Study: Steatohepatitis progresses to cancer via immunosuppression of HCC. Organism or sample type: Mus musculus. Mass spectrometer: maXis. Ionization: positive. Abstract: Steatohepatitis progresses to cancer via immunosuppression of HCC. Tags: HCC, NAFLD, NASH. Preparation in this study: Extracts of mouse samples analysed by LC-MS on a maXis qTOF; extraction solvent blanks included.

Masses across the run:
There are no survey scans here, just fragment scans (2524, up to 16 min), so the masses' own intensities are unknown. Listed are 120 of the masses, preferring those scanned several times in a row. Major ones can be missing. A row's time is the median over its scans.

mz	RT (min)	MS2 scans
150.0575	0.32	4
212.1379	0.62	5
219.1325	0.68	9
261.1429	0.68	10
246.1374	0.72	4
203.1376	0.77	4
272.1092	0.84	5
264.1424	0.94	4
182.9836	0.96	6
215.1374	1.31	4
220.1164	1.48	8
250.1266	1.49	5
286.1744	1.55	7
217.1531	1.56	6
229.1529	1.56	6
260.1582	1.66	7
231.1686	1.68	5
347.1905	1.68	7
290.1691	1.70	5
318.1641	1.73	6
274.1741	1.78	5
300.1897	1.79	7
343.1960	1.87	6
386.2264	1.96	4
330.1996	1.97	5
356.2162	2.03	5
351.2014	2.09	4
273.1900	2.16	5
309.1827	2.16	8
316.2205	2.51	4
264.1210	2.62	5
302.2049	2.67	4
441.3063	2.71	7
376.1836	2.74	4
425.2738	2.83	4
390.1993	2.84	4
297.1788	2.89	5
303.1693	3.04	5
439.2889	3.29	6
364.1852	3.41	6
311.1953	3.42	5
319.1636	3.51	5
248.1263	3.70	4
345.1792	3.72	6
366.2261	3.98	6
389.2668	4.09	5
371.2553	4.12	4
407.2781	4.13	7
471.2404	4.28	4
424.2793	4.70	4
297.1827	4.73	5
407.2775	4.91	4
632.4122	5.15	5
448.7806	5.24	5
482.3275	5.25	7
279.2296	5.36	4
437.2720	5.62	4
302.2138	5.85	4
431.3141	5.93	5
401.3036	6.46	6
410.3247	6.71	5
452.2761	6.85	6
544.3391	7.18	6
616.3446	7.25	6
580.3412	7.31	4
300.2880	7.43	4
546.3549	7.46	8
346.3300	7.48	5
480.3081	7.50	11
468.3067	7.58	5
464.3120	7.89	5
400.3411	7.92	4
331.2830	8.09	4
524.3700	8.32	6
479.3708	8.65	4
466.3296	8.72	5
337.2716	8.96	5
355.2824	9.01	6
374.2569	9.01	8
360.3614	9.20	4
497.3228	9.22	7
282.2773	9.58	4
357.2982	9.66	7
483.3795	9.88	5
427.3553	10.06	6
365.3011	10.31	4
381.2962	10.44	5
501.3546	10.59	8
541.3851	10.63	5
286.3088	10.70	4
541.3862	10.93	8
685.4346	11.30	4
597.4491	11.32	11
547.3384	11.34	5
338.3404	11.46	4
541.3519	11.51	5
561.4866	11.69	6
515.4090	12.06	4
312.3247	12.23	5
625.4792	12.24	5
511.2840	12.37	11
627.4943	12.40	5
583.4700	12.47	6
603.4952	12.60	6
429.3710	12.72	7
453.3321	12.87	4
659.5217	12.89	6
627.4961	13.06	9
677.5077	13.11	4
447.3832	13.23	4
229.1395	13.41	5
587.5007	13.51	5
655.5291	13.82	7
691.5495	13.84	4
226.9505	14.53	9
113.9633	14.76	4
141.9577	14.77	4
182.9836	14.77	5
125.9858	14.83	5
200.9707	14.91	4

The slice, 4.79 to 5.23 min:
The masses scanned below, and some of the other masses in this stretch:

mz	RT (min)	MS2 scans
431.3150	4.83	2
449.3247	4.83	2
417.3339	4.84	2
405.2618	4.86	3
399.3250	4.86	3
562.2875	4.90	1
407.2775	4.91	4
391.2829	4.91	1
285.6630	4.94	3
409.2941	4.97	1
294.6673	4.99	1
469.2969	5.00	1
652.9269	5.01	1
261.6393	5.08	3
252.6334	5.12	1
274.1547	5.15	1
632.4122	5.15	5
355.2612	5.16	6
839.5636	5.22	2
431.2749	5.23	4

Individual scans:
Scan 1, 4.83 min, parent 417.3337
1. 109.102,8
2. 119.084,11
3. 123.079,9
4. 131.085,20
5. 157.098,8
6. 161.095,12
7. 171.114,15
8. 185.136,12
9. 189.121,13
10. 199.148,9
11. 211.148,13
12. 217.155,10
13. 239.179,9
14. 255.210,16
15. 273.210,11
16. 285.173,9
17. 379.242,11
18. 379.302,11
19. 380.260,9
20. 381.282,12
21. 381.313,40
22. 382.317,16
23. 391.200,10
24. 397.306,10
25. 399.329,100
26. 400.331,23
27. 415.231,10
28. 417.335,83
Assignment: The ion is C27H45O3+.

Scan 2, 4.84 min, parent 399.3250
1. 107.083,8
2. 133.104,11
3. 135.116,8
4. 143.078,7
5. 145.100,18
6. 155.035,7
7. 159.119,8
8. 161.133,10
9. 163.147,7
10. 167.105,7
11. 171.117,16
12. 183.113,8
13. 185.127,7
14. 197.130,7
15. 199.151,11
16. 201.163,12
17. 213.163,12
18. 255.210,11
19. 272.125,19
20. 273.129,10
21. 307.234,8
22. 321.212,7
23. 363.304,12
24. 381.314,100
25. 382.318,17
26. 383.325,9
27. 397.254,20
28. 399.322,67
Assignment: The ion is C27H43O2+. Likely class: Steroids and steroid derivatives.
Candidates for C27H44O3 [M+H-H2O]+, with the chance of each: Calcitriol, C=C1C(=CC=C2CCCC3(C)C2CCC3C(C)CCCC(C)(C)O)CC(O)CC1O (0.21) | epoxy-7alpha-hydroxycholesterol, CC(CCC1OC1(C)C)C1CCC2C3C(O)C=C4CC(O)CCC4(C)C3CCC12C (0.12) | Secalciferol, C=C1CCC(O)CC1=CC=C1CCCC2(C)C1CCC2C(C)CCC(O)C(C)(C)O (0.11) | Tacalcitol, C=C1C(=CC=C2CCCC3(C)C2CCC3C(C)CCC(O)C(C)C)CC(O)CC1O (0.06) | none of these (0.50)
Assigned peaks: 135.116 C10H15+ | 145.100 C11H13+ | 163.147 C12H19+ | 167.105 C10H15O2+ | 171.117 C13H15+ | 197.130 C15H17+ | 201.163 C15H21+ (loss of C12H22O2) | 213.163 C16H21+ (loss of C11H22O2) | 255.210 C19H27+ (loss of C8H16O2) | 363.304 C27H39+ (loss of 2 H2O) | 381.314 C27H41O+ (loss of H2O) | 399.322 precursor

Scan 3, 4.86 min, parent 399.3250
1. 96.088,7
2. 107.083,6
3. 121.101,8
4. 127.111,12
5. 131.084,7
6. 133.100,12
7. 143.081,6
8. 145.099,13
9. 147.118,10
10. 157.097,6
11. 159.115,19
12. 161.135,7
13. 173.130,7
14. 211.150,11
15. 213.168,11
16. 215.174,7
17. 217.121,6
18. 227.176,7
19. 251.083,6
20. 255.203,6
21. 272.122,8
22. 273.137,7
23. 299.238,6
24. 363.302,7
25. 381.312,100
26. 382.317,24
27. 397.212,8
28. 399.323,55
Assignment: The ion is C27H43O2+. Likely class: Steroids and steroid derivatives.
Candidates, with the chance of each: Secalciferol, C=C1CCC(O)CC1=CC=C1CCCC2(C)C1CCC2C(C)CCC(O)C(C)(C)O as [M+H-H2O]+ (0.08) | C=CC(CCC1(O)CC1)C1CCC2C3CC=C4CC(O)CCC4(C)C3CCC12C as [M+H]+ (0.06) | CC(C)=CCCC(C)C1CCC2C3=CC=C4CC(O)CC(O)C4(C)C3CCC21C as [M+H]+ (0.05) | none of these (0.81)
Assigned peaks: 121.101 C9H13+ | 127.111 C8H15O+ | 131.084 C10H11+ | 133.100 C10H13+ | 217.121 C14H17O2+ (loss of C13H26) | 363.302 C27H39+ (loss of 2 H2O) | 381.312 C27H41O+ (loss of H2O) | 399.323 precursor

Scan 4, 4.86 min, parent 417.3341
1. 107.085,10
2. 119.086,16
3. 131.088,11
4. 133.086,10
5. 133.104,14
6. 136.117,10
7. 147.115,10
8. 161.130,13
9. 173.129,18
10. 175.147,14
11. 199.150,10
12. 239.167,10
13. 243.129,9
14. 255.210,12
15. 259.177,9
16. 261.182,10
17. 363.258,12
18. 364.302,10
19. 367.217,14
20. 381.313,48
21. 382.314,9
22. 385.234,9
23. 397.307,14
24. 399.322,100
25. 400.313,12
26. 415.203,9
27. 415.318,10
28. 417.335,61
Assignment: The ion is C27H45O3+. Likely class: Steroids and steroid derivatives.
Candidates for C27H44O3 [M+H]+, with the chance of each: Calcitriol, C=C1C(=CC=C2CCCC3(C)C2CCC3C(C)CCCC(C)(C)O)CC(O)CC1O (0.23) | Secalciferol, C=C1CCC(O)CC1=CC=C1CCCC2(C)C1CCC2C(C)CCC(O)C(C)(C)O (0.05) | none of these (0.72)
Assigned peaks: 107.085 C8H11+ | 119.086 C9H11+ | 147.115 C11H15+ | 175.147 C13H19+ | 255.210 C19H27+ (loss of C8H18O3) | 261.182 C17H25O2+ (loss of C10H20O) | 381.313 C27H41O+ (loss of 2 H2O) | 399.322 C27H43O2+ (loss of H2O) | 417.335 precursor

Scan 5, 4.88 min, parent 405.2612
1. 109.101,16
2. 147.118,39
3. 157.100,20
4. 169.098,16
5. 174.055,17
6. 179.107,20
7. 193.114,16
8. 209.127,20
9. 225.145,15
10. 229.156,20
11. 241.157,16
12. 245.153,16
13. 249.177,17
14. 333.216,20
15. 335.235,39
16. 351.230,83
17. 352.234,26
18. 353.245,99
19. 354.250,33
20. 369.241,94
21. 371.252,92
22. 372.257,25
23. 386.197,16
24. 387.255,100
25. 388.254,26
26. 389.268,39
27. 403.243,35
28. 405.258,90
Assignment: The ion is C24H37O5+. A better scan would help confirm this.

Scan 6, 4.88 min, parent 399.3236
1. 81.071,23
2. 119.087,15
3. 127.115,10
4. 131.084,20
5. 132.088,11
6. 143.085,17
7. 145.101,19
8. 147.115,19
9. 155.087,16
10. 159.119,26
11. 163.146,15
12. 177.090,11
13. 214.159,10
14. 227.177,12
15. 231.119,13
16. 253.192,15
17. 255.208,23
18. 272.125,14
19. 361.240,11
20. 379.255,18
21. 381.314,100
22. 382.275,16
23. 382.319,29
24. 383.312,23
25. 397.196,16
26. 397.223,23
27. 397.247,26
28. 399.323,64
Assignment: The ion is C27H43O2+.

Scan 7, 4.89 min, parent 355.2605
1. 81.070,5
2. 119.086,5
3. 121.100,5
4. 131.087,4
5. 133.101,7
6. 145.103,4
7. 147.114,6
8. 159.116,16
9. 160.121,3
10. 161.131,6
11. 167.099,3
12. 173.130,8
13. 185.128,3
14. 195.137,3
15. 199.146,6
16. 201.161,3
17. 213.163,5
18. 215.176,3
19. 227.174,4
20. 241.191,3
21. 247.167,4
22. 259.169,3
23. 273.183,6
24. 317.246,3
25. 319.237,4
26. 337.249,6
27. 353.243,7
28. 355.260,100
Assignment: Likely formula C24H38O4 ([M+H-2H2O]+, ion C24H35O2+).

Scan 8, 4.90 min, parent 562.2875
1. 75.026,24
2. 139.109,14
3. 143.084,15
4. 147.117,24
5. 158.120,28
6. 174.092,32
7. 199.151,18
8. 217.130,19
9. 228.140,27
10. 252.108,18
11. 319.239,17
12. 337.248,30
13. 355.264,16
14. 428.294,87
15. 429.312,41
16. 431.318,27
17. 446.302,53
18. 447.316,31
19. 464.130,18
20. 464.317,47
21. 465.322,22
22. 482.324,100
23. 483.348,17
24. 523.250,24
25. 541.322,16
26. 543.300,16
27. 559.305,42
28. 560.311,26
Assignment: Fragments with one fitting formula: 147.117 C11H15+.

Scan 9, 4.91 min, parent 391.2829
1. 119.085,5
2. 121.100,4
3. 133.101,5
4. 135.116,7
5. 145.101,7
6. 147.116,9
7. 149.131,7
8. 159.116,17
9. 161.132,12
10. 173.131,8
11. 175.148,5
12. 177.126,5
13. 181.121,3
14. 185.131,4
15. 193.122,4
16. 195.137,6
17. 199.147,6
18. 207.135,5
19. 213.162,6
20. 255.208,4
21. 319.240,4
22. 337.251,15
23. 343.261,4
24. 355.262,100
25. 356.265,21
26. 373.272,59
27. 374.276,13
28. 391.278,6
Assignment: [M+H-H2O]+ of C24H40O5; probably cholic acid, CC(CCC(=O)O)C1CCC2C3C(O)CC4CC(O)CCC4(C)C3CC(O)C12C or a near isomer. Likely class: Steroids and steroid derivatives.
Candidates, with the chance of each: cholic acid, CC(CCC(=O)O)C1CCC2C3C(O)CC4CC(O)CCC4(C)C3CC(O)C12C as [M+H-H2O]+ (0.36) | CC(CCC(=O)O)C1CCC2C3CCC4CC(O)CCC4(C)C34OC4CC12C as [M+H]+ (0.04) | 3beta-Hydroxy-11-oxo-5beta-cholan-24-oic Acid, CC(CCC(=O)O)C1CCC2C3CCC4CC(O)CCC4(C)C3C(=O)CC12C as [M+H]+ (0.04) | CC(CCC(=O)O)C1CCC2C3C(O)CC4CC(O)CCC4(C)C3C(O)CC12C as [M+H-H2O]+ (0.04) | 3alpha,12alpha,15alpha-Trihydroxy-5beta-cholan-24-oic Acid, CC(CCC(=O)O)C1CC(O)C2C3CCC4CC(O)CCC4(C)C3CC(O)C12C as [M+H-H2O]+ (0.04) | none of these (0.48)
Assigned peaks: 119.085 C9H11+ | 121.100 C9H13+ | 133.101 C10H13+ | 135.116 C10H15+ | 145.101 C11H13+ | 147.116 C11H15+ | 149.131 C11H17+ | 159.116 C12H15+ | 161.132 C12H17+ | 173.131 C13H17+ | 175.148 C13H19+ | 177.126 C12H17O+ | 185.131 C14H17+ | 195.137 C12H19O2+ (loss of C12H20O2) | 199.147 C15H19+ (loss of C9H20O4) | 213.162 C16H21+ (loss of C8H18O4) | 255.208 C19H27+ (loss of C5H12O4) | 337.251 C24H33O+ (loss of 3 H2O) | 355.262 C24H35O2+ (loss of 2 H2O) | 373.272 C24H37O3+ (loss of H2O) | 391.278 precursor

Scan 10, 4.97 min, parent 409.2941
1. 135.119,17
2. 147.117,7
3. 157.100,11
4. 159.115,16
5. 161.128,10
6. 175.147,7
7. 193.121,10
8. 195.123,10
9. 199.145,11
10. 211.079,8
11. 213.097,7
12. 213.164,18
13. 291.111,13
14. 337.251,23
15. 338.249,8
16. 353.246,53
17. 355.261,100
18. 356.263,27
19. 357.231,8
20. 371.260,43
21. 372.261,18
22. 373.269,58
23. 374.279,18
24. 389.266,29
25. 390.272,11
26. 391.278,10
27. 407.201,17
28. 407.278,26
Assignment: Elutes with scan 9, and together they fit one molecule, C24H40O5, as [M+H-H2O]+ there and [M+H]+ here. From this scan alone: [M+H]+ of C24H40O5; probably Muricholic acid, CC(CCC(=O)O)C1CCC2C3C(O)C(O)C4CC(O)CCC4(C)C3CCC12C or a near isomer.

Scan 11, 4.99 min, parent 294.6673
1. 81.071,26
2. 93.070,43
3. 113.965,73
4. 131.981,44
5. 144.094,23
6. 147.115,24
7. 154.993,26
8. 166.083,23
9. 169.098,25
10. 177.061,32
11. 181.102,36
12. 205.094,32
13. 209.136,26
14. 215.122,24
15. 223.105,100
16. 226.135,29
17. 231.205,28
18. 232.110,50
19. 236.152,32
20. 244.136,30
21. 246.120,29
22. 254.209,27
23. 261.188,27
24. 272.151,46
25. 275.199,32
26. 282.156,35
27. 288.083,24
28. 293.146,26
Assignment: Fragments with one fitting formula: 93.070 C7H9+.

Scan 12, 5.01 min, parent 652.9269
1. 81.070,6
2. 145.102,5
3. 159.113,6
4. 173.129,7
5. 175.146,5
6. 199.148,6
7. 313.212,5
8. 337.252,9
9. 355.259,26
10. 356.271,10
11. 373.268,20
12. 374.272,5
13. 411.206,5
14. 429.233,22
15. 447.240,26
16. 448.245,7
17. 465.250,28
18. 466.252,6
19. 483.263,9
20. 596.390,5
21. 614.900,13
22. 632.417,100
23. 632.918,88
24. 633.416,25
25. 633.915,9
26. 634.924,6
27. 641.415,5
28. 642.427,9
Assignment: Mass differences fit HF to 632.918. Fragments with one fitting formula: 145.102 C11H13+, 81.070 C6H9+.

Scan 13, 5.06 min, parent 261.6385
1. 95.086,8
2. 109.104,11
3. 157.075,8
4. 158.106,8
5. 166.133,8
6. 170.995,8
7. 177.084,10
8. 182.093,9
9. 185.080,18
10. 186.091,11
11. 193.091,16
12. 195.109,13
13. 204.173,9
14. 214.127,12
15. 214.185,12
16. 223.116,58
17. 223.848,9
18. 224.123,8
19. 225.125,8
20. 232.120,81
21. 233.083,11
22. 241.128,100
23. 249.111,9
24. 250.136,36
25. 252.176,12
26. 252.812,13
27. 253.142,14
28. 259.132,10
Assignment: Unassigned.

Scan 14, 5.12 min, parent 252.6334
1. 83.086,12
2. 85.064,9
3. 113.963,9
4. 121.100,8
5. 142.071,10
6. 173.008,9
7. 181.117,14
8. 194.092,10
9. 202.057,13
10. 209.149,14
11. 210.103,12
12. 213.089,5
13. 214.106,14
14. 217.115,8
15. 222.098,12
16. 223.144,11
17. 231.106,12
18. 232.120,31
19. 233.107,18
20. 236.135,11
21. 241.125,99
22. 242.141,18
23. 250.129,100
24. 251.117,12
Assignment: No confident match or formula.

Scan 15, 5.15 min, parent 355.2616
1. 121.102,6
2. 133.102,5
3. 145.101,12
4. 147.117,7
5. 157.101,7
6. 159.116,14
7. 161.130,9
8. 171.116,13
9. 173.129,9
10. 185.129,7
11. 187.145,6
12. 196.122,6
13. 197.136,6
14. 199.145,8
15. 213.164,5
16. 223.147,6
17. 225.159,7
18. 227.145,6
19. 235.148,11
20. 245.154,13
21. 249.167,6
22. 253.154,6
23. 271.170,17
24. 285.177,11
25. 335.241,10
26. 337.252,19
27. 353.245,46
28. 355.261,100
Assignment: The ion is C24H35O2+.

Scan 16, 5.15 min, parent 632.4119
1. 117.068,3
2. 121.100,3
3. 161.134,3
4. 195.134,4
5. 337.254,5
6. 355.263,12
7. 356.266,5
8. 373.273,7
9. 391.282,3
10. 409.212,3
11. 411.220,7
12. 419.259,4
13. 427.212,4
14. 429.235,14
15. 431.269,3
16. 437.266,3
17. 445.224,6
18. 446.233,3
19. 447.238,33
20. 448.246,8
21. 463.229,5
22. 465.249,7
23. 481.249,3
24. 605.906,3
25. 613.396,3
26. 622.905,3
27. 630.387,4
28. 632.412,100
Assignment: Best ion formula, uncertain: C36H58NO8+. A better scan would help confirm this.
Assigned peaks: 117.068 C9H9+ | 121.100 C9H13+ | 355.263 C24H35O2+ | 373.273 C24H37O3+ | 391.282 C24H39O4+ | 411.220 C21H33NO7+• | 419.259 C21H39O8+ | 429.235 C21H35NO8+• | 447.238 C25H35O7+ (loss of C11H23NO) | 448.246 C25H36O7+• | 463.229 C25H35O8+ (loss of C11H23N) | 465.249 C25H37O8+ (loss of C11H21N) | 632.412 precursor

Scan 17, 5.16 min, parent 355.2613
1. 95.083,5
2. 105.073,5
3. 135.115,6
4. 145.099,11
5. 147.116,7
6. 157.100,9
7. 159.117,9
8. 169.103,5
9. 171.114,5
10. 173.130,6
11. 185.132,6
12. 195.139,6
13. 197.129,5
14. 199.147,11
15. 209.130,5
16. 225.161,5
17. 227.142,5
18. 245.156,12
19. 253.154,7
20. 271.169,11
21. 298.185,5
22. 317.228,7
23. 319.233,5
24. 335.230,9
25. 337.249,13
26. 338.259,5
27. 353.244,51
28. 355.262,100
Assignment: The ion is C24H35O2+. A better scan would help confirm this.

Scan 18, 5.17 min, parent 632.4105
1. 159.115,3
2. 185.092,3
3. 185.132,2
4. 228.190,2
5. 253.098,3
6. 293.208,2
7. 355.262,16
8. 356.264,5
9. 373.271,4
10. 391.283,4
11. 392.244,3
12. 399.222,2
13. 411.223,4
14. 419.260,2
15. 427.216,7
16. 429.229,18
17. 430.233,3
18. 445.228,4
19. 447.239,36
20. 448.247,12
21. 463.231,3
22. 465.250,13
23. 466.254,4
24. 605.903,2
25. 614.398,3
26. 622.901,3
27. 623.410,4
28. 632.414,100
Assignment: Best ion formula, uncertain: C36H58NO8+. A better scan would help confirm this.
Assigned peaks: 159.115 C12H15+ | 185.132 C14H17+ | 293.208 C18H29O3+ | 355.262 C24H35O2+ | 373.271 C24H37O3+ | 391.283 C24H39O4+ | 392.244 C22H34NO5+ | 411.223 C21H33NO7+• | 419.260 C21H39O8+ | 427.216 C21H33NO8+• | 447.239 C25H35O7+ (loss of C11H23NO) | 463.231 C25H35O8+ (loss of C11H23N) | 614.398 C36H56NO7+ (loss of H2O) | 632.414 precursor

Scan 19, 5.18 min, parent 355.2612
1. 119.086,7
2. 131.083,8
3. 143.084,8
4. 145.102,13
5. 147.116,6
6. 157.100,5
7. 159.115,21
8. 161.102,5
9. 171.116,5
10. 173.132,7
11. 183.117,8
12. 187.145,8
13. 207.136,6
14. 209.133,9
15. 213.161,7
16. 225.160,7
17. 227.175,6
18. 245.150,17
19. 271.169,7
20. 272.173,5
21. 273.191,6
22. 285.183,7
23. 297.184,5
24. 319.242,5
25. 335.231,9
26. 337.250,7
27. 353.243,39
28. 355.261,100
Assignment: The ion is C24H35O2+.

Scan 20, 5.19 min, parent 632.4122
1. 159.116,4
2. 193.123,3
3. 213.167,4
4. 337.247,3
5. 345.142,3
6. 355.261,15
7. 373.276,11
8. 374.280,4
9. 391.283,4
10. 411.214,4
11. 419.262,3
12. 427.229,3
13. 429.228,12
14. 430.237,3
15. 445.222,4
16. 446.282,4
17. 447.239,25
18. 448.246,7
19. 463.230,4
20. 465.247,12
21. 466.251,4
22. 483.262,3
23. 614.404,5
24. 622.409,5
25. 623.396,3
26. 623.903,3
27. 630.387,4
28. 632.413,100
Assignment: Best ion formula, uncertain: C36H58NO8+. A better scan would help confirm this.

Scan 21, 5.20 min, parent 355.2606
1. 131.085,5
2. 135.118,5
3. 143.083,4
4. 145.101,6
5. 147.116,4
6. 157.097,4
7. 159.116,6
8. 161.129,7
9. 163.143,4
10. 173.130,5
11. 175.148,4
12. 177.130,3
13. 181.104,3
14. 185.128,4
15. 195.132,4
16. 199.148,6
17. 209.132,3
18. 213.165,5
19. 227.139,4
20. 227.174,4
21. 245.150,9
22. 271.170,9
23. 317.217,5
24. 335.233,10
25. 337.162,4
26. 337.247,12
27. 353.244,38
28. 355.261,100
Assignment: The ion is C24H35O2+. A better scan would help confirm this.

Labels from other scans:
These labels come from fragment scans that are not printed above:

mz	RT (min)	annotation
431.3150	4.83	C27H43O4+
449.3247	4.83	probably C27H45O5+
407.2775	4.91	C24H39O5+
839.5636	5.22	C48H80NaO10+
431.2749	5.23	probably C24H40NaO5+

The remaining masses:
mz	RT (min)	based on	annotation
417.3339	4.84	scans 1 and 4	probably C27H45O3+
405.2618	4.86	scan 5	probably C24H37O5+
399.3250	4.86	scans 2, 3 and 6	C27H43O2+
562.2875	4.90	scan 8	no label
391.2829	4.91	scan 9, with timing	likely cholic acid or an isomer, C24H40O5 [M+H-H2O]+, though it may just be [M+H-H2O]+ of the molecule that gives 409.2941 (likely Muricholic acid or an isomer)
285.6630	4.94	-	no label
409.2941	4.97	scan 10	likely Muricholic acid or an isomer, C24H40O5 [M+H]+
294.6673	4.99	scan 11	no label
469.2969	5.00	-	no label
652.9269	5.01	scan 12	no label
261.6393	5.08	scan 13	no label
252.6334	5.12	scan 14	no label
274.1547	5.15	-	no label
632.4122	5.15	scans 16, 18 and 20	tentatively C36H58NO8+
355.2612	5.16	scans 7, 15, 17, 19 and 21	probably C24H38O4 [M+H-2H2O]+